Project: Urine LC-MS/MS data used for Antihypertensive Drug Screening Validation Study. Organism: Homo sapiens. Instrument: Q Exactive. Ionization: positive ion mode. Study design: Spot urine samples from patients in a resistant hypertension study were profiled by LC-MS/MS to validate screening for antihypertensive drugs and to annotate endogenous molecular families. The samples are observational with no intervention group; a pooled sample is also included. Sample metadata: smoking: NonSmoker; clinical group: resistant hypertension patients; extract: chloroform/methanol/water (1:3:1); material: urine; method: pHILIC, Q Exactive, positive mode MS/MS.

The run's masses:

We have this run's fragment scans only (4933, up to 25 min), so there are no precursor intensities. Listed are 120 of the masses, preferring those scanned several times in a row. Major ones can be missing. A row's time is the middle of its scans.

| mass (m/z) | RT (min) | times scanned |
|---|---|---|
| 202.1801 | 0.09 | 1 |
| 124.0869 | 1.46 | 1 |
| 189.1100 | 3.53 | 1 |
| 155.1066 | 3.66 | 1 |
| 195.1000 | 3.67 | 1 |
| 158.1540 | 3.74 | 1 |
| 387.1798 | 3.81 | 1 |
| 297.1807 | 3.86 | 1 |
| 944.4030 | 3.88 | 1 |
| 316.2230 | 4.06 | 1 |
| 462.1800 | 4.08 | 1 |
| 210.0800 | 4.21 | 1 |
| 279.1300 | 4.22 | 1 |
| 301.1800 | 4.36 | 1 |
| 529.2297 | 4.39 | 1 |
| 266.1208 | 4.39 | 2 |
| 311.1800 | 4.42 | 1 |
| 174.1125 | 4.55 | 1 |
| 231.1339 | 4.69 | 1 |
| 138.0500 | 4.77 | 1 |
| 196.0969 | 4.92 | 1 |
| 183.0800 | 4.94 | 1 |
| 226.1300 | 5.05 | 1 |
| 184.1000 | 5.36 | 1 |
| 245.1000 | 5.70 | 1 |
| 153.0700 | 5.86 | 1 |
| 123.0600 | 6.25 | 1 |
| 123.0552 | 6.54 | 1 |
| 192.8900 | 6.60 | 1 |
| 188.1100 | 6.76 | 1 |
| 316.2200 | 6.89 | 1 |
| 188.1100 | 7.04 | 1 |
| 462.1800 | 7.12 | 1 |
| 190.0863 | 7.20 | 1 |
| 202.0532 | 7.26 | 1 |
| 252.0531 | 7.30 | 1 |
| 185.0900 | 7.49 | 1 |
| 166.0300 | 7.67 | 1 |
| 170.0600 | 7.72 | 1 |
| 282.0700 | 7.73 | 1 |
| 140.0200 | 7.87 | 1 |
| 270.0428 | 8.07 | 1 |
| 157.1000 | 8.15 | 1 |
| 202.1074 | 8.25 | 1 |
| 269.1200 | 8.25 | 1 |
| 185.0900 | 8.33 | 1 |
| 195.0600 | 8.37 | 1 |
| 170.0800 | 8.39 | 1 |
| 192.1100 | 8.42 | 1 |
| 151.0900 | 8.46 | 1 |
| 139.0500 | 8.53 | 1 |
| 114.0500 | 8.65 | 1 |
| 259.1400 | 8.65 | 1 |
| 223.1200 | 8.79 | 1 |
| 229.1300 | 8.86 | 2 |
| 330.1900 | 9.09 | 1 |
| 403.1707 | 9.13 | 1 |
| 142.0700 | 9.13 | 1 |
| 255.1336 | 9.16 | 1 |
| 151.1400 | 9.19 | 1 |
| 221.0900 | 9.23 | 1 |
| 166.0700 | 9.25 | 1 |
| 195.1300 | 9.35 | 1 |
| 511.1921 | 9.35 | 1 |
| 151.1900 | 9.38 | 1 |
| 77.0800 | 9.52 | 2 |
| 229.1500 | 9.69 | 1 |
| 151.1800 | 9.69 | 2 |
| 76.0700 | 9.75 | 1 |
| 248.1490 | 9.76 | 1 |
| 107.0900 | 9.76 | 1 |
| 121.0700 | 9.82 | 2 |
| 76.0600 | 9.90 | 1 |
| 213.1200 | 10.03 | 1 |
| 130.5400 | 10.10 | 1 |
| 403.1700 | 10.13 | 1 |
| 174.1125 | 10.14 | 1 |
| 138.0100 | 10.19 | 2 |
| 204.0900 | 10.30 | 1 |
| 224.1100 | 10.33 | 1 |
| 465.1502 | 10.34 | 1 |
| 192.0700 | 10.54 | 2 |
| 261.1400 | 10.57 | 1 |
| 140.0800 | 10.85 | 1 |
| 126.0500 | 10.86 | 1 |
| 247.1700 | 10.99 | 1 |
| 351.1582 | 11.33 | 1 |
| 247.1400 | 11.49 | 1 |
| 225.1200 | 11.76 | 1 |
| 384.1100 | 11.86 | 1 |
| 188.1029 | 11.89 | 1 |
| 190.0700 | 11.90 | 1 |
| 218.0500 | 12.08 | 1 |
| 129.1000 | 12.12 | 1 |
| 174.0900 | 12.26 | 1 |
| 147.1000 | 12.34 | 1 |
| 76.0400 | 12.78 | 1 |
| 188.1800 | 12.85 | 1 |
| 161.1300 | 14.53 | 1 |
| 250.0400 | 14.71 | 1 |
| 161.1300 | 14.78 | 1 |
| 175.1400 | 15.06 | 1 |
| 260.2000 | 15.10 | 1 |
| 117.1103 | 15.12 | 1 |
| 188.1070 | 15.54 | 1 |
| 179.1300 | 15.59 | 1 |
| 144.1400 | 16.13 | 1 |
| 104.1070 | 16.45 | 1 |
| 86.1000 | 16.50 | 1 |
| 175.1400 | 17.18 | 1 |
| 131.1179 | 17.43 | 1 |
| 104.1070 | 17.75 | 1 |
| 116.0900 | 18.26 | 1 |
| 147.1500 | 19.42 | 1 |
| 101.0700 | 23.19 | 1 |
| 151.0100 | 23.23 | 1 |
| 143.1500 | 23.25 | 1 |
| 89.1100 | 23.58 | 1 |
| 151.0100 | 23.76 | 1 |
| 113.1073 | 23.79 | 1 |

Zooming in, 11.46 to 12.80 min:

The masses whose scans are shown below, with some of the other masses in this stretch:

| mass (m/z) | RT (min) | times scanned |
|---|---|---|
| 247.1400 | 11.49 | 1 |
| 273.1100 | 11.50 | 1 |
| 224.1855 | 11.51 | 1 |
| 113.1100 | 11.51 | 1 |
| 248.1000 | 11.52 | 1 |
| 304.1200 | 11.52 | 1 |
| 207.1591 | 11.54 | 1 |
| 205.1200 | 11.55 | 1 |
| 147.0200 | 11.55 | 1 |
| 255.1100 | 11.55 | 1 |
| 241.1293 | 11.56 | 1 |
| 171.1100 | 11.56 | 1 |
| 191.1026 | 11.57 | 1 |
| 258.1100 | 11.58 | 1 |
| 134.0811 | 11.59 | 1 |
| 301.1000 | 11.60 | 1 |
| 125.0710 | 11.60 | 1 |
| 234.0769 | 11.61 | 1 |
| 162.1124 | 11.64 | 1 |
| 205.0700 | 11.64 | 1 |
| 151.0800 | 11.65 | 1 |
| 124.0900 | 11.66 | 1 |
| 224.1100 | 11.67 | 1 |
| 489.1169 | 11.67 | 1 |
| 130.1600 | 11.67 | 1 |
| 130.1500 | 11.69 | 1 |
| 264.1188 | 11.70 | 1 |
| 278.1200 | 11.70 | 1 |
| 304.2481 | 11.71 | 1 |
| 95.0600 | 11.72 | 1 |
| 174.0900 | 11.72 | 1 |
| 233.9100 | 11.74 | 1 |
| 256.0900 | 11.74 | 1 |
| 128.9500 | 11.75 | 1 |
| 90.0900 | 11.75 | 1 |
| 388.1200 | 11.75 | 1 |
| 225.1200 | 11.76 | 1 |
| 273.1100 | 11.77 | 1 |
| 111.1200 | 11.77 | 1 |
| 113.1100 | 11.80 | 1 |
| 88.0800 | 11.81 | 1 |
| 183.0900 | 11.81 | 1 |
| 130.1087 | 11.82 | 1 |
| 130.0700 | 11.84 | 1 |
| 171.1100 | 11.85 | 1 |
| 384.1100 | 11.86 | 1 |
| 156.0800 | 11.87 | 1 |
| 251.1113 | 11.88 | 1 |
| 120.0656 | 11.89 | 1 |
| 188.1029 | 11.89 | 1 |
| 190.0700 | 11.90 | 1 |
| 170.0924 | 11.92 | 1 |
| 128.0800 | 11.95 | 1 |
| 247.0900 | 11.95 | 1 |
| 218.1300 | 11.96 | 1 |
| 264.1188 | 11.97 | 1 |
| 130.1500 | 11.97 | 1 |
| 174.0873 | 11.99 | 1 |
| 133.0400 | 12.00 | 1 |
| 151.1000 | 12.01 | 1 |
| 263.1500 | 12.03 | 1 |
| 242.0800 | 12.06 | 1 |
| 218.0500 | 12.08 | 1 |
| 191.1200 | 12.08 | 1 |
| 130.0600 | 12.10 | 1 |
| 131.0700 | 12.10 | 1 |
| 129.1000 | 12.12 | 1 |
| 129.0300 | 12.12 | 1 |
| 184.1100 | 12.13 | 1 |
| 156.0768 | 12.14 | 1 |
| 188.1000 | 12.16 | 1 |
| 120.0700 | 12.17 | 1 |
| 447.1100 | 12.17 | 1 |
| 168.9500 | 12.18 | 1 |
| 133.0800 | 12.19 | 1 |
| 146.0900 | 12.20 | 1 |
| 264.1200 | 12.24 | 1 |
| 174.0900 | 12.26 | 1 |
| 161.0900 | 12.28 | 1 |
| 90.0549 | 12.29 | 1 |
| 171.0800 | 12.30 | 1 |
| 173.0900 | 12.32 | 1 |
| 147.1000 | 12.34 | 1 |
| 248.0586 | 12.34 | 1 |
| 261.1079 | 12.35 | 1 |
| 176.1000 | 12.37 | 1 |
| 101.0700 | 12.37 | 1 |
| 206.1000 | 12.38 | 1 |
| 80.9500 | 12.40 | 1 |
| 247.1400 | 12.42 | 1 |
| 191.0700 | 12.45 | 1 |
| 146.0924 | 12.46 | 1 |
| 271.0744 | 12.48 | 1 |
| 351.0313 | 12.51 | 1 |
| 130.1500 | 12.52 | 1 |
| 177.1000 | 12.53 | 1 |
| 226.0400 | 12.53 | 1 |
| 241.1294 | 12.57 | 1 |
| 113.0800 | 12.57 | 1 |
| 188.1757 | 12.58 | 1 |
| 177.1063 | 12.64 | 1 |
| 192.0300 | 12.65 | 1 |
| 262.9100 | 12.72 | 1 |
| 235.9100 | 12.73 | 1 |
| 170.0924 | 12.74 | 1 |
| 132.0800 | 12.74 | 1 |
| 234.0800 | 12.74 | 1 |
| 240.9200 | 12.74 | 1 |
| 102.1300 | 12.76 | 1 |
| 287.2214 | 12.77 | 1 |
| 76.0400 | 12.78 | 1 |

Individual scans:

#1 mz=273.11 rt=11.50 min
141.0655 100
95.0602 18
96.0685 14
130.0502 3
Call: Low-mass fragments fit 141.0655 C6H9N2O2+, 95.0602 C5H7N2+. No formula scored well. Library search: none.

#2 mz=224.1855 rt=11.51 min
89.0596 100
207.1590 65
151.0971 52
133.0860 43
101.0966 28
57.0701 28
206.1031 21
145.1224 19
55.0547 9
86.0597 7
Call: No formula scored well. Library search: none.

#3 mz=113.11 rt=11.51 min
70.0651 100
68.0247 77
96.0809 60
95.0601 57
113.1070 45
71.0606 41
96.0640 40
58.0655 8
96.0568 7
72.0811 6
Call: No formula scored well. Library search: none.

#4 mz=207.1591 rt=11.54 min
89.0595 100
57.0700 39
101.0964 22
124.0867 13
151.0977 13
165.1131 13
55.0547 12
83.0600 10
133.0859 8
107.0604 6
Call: Low-mass fragments fit 165.1131 C8H13N4+, 151.0977 C7H11N4+, 133.0859 C6H13O3+, 124.0867 C6H10N3+, 107.0604 C6H7N2+, 101.0964 C6H13O+, 89.0595 C4H9O2+, 83.0600 C4H7N2+, 57.0700 C4H9+. No formula scored well. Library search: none.

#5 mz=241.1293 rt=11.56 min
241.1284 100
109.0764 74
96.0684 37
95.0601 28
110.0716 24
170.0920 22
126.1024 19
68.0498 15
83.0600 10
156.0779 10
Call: Putatively Anserine (C10H16N4O3, [M+H]+): Cn1cncc1CC(N=C(O)CCN)C(=O)O.
Assigned peaks: 68.0498 C4H6N+; 83.0600 C4H7N2+ (*c1cncn1C); 95.0601 C5H7N2+ (*Cc1cncn1C); 109.0764 C6H9N2+; 126.1024 C6H12N3+; 170.0920 C7H12N3O2+ (loss of C3H5NO); 241.1284 C10H17N4O3+ (precursor)

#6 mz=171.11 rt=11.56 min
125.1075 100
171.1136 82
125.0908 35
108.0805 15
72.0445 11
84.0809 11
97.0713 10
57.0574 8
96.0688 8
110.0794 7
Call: No formula scored well. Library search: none.

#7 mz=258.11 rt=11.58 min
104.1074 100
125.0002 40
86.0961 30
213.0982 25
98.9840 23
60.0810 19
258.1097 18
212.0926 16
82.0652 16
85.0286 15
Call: Level 3: C8H20NO6P | [M+H]+ | Glycero-3-phosphocholine or isomer | C[N+](C)(C)CCOP(=O)([O-])OCC(O)CO.
Assigned peaks: 60.0810 C3H10N+; 86.0961 C5H12N+; 98.9840 H4O4P+; 104.1074 C5H14NO+; 125.0002 C2H6O4P+; 258.1097 C8H21NO6P+ (precursor)

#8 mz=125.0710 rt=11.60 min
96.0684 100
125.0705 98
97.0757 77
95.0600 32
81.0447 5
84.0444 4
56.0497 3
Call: Low-mass fragments fit 97.0757 C5H9N2+, 95.0600 C5H7N2+. No formula scored well. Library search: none.

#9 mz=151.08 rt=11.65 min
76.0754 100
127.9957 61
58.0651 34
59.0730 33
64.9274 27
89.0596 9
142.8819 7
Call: Low-mass fragments fit 89.0596 C4H9O2+. No formula scored well. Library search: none.

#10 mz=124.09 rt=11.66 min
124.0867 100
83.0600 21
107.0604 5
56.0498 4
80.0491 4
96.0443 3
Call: No formula scored well. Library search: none.

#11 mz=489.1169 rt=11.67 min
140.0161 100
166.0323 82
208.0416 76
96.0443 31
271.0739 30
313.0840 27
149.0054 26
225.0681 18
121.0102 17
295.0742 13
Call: Low-mass fragments fit 96.0443 C5H6NO+. No formula scored well. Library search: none.

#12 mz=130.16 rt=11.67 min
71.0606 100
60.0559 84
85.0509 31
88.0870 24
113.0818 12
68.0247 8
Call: No formula scored well. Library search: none.

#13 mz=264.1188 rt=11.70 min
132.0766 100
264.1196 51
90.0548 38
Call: Low-mass fragments fit 90.0548 C3H8NO2+. No formula scored well. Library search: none.

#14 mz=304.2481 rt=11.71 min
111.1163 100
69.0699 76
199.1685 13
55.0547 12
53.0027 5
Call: Low-mass fragments fit 69.0699 C5H9+, 55.0547 C4H7+. No formula scored well. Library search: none.

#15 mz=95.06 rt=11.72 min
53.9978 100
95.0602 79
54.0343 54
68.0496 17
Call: Low-mass fragments fit 68.0496 C4H6N+, 54.0343 C3H4N+. No formula scored well. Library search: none.

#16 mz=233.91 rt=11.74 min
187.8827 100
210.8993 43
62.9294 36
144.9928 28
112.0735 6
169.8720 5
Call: Likely inorganic or metal-containing ion.

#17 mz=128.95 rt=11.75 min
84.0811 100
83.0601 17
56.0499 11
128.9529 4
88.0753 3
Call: No formula scored well. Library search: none.

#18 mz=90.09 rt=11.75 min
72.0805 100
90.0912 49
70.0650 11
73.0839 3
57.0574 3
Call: Low-mass fragments fit 72.0805 C4H10N+. No formula scored well. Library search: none.

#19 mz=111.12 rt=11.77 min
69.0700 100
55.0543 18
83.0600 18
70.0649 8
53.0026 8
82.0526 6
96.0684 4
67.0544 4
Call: No formula scored well. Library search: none.

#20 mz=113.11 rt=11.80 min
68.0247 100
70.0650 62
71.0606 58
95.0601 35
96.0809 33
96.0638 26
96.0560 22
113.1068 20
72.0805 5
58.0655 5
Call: No formula scored well. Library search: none.

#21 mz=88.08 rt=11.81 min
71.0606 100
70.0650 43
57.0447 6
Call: No formula scored well. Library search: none.

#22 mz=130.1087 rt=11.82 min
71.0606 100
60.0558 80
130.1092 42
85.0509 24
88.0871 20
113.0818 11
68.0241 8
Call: C4H12N5+ fits the precursor's mass; [M+H]+ of C4H11N5. Structure not assigned.
Assigned peaks: 71.0606 C3H7N2+ (loss of CH5N3); 88.0871 C3H10N3+ (loss of CH2N2); 113.0818 C4H9N4+ (loss of NH3); 130.1092 C4H12N5+ (precursor)

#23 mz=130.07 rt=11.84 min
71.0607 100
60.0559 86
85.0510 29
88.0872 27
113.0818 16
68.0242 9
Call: No formula scored well. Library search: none.

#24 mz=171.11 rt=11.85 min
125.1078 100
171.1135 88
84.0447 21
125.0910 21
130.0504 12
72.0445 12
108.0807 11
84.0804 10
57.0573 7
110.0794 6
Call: No formula scored well. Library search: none.

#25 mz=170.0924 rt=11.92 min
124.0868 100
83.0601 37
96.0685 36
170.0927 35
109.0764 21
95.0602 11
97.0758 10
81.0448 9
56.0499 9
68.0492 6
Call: [M+H]+ of 3-methylhistidine (C7H11N3O2); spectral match. C(c1cncn1C)C(N)C(=O)O The isomer alpha-Methylhistidine (CC(N)(Cc1c[nH]cn1)C(=O)O) fits about as well.
Assigned peaks: 56.0499 C3H6N+; 68.0492 C4H6N+; 81.0448 C4H5N2+ (loss of C3H7NO2); 83.0601 C4H7N2+ (loss of C3H5NO2); 95.0602 C5H7N2+ (loss of C2H5NO2); 97.0758 C5H9N2+ (loss of C2H3NO2); 109.0764 C6H9N2+ (loss of CH3NO2); 124.0868 C6H10N3+ (loss of CH2O2); 170.0927 C7H12N3O2+ (precursor)

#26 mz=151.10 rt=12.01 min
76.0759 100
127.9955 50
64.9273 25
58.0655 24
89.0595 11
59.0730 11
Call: Low-mass fragments fit 58.0655 C3H8N+. No formula scored well. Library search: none.

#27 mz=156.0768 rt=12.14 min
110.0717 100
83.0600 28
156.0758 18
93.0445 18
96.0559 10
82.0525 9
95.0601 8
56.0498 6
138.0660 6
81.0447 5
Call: [M+H]+, C6H9N3O2, NC(Cc1c[nH]cn1)C(=O)O, histidine [level 2].
Assigned peaks: 56.0498 C3H6N+; 81.0447 C4H5N2+ (*Cc1c[nH]cn1); 83.0600 C4H7N2+ (*Cc1c[nH]cn1); 93.0445 C5H5N2+ (loss of CH5NO2); 95.0601 C5H7N2+ (loss of CH3NO2); 110.0717 C5H8N3+ histidine immonium; 156.0758 C6H10N3O2+ (precursor)

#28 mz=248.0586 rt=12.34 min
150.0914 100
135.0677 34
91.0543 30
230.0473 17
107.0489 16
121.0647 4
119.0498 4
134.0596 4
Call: [M+H]+ of C9H13NO5S. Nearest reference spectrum Phenylephrine 3-O-sulfate, CNCC(O)c1cccc(OS(=O)(=O)O)c1; the fit is partial, so an isomer is as likely.
Assigned peaks: 91.0543 C7H7+; 107.0489 C7H7O+; 119.0498 C8H7O+; 121.0647 C8H9O+; 134.0596 C8H8NO+; 135.0677 C8H9NO+•; 150.0914 C9H12NO+ (loss of H2O4S)

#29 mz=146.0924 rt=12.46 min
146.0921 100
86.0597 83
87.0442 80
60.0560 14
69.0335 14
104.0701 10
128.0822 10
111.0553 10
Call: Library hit: 4-guanidinobutanoic acid; C5H11N3O2; [M+H]+; N=C(N)NCCCC(=O)O.
Assigned peaks: 69.0335 C4H5O+ (loss of CH7N3O); 86.0597 C4H8NO+ (loss of CH4N2O); 87.0442 C4H7O2+ (*CCCC(=O)O); 104.0701 C4H10NO2+ (loss of CH2N2); 111.0553 C5H7N2O+ (loss of H2O + NH3); 128.0822 C5H10N3O+ (loss of H2O); 146.0921 C5H12N3O2+ (precursor)

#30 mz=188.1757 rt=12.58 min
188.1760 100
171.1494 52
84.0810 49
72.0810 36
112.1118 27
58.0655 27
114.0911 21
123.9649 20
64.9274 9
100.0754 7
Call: [M+H]+ of C9H21N3O. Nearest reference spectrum N8-Acetylspermidine, CC(O)=NCCCCNCCCN; the fit is partial, so an isomer is as likely.
Assigned peaks: 58.0655 C3H8N+; 72.0810 C4H10N+; 84.0810 C5H10N+; 100.0754 C5H10NO+ (loss of C4H12N2); 112.1118 C7H14N+ (loss of C2H8N2O); 114.0911 C6H12NO+ (loss of C3H10N2); 171.1494 C9H19N2O+ (loss of NH3); 188.1760 C9H22N3O+ (precursor)

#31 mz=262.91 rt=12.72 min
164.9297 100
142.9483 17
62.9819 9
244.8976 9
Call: Likely inorganic or metal-containing ion.

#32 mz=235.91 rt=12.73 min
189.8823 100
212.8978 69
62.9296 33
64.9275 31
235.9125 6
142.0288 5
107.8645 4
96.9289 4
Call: Likely inorganic or metal-containing ion.

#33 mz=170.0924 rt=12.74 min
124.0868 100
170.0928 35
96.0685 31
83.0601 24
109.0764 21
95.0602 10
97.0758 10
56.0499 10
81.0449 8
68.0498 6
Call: [M+H]+, C7H11N3O2, n1cc(CC(N)C(=O)O)n(C)c1, 3-methylhistidine [level 2] The isomer alpha-Methylhistidine (CC(N)(Cc1c[nH]cn1)C(=O)O) fits about as well.
Assigned peaks: 56.0499 C3H6N+; 68.0498 C4H6N+; 81.0449 C4H5N2+ (loss of C3H7NO2); 83.0601 C4H7N2+ (loss of C3H5NO2); 95.0602 C5H7N2+ (loss of C2H5NO2); 97.0758 C5H9N2+ (loss of C2H3NO2); 109.0764 C6H9N2+ (loss of CH3NO2); 124.0868 C6H10N3+ (loss of CH2O2); 170.0928 C7H12N3O2+ (precursor)

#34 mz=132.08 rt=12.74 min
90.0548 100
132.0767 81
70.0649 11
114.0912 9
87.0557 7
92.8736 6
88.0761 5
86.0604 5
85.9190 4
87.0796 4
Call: Low-mass fragments fit 70.0649 C4H8N+. No formula scored well. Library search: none.

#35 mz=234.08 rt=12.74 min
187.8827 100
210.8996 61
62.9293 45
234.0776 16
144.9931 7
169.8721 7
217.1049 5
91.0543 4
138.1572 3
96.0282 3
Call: Likely inorganic or metal-containing ion.

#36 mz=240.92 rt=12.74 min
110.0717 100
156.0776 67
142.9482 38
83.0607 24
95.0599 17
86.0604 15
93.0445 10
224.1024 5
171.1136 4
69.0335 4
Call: No formula scored well. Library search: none.

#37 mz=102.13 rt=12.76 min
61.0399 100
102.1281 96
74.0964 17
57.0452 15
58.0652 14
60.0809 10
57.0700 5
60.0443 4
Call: No formula scored well. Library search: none.

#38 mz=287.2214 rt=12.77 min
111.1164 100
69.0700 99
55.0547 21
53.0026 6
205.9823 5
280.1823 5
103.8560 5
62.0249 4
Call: Low-mass fragments fit 111.1164 C8H15+, 69.0700 C5H9+, 55.0547 C4H7+. No formula scored well. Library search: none.

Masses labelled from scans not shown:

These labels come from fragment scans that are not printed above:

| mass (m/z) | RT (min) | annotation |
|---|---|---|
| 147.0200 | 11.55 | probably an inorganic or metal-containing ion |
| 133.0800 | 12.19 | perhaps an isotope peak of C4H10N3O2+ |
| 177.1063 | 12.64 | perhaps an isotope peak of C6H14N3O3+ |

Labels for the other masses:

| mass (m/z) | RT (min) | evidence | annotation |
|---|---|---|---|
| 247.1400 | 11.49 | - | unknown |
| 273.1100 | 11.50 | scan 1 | unknown |
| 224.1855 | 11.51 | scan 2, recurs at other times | unknown (perhaps background, or a peak's tail) |
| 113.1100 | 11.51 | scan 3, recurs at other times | unknown (perhaps background, or a peak's tail) |
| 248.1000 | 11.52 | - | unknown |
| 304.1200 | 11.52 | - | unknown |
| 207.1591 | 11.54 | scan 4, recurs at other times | unknown (perhaps background, or a peak's tail) |
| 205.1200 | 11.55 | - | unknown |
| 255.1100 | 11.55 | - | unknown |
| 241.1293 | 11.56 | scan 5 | putatively Anserine, C10H16N4O3 [M+H]+ |
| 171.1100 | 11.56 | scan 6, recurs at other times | unknown (perhaps background, or a peak's tail) |
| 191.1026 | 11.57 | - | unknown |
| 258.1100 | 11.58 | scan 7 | tentatively Glycero-3-phosphocholine or an isomer, C8H20NO6P [M+H]+ |
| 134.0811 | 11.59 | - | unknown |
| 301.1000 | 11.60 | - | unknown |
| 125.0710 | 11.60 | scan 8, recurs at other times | unknown (perhaps background, or a peak's tail) |
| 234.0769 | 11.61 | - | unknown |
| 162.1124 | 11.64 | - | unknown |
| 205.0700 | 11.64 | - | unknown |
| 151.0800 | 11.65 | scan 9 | unknown |
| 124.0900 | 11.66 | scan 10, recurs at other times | unknown (perhaps background, or a peak's tail) |
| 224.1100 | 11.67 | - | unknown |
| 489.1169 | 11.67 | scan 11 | unknown |
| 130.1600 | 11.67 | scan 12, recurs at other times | unknown (perhaps background, or a peak's tail) |
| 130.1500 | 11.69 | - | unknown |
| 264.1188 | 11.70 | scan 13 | unknown |
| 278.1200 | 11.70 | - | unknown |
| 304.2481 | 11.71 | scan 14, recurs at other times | unknown (perhaps background, or a peak's tail) |
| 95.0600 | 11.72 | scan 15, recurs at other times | unknown (perhaps background, or a peak's tail) |
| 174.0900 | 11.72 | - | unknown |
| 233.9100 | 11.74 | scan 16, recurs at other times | probably an inorganic or metal-containing ion (perhaps background, or a peak's tail) |
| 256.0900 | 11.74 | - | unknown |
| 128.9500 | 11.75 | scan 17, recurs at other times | unknown (perhaps background, or a peak's tail) |
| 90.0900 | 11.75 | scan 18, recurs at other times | unknown (perhaps background, or a peak's tail) |
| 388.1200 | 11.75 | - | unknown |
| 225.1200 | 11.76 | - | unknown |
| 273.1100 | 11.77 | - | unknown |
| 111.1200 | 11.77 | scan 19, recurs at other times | unknown (perhaps background, or a peak's tail) |
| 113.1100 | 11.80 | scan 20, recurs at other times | unknown (perhaps background, or a peak's tail) |
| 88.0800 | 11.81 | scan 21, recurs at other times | unknown (perhaps background, or a peak's tail) |
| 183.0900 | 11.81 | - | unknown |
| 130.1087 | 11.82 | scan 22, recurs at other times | probably C4H11N5 [M+H]+ (perhaps background, or a peak's tail) |
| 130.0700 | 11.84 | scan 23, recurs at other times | unknown (perhaps background, or a peak's tail) |
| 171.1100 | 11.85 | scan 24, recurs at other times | unknown (perhaps background, or a peak's tail) |
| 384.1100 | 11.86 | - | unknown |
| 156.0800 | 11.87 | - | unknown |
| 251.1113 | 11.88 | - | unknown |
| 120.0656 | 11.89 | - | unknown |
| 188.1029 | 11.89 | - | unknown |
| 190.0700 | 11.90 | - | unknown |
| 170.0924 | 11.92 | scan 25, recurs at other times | putatively 3-methylhistidine or an isomer, C7H11N3O2 [M+H]+ (perhaps background, or a peak's tail) |
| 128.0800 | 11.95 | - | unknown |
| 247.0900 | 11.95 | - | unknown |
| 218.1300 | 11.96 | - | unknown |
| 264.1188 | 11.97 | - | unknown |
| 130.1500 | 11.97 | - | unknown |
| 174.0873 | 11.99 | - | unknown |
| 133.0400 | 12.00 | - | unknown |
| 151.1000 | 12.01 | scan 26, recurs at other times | unknown (perhaps background, or a peak's tail) |
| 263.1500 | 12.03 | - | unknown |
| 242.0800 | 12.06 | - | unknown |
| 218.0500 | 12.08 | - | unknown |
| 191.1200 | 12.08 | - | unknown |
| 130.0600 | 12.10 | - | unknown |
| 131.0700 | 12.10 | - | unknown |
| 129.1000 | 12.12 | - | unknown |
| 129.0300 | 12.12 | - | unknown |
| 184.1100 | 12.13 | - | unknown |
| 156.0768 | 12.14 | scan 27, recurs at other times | putatively histidine, C6H9N3O2 [M+H]+ (perhaps background, or a peak's tail) |
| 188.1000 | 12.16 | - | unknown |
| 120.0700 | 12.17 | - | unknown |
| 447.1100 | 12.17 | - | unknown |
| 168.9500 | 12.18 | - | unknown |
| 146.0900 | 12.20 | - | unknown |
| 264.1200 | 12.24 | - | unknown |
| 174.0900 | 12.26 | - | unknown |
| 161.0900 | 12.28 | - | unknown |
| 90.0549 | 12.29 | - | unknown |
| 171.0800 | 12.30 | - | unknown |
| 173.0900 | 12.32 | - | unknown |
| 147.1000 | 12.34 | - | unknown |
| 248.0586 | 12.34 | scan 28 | tentatively Phenylephrine 3-O-sulfate or an isomer, C9H13NO5S [M+H]+ |
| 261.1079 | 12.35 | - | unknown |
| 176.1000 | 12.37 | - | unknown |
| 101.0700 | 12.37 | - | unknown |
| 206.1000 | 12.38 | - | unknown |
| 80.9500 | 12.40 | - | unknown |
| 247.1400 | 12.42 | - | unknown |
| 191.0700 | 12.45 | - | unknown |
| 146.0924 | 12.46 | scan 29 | putatively 4-guanidinobutanoic acid, C5H11N3O2 [M+H]+ |
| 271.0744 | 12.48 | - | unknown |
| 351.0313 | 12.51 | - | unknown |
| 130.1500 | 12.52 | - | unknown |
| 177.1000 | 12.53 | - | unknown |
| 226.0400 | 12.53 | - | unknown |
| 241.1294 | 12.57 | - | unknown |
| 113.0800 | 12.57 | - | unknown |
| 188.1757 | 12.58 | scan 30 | tentatively N8-Acetylspermidine or an isomer, C9H21N3O [M+H]+ |
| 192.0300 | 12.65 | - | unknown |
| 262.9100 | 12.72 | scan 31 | probably an inorganic or metal-containing ion |
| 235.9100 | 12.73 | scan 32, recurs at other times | probably an inorganic or metal-containing ion (perhaps background, or a peak's tail) |
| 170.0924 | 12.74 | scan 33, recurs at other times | putatively 3-methylhistidine or an isomer, C7H11N3O2 [M+H]+ (perhaps background, or a peak's tail) |
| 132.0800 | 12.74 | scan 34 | unknown |
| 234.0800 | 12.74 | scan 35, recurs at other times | probably an inorganic or metal-containing ion (perhaps background, or a peak's tail) |
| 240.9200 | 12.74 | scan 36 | unknown |
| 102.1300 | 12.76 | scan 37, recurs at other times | unknown (perhaps background, or a peak's tail) |
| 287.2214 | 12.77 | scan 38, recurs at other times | unknown (perhaps background, or a peak's tail) |
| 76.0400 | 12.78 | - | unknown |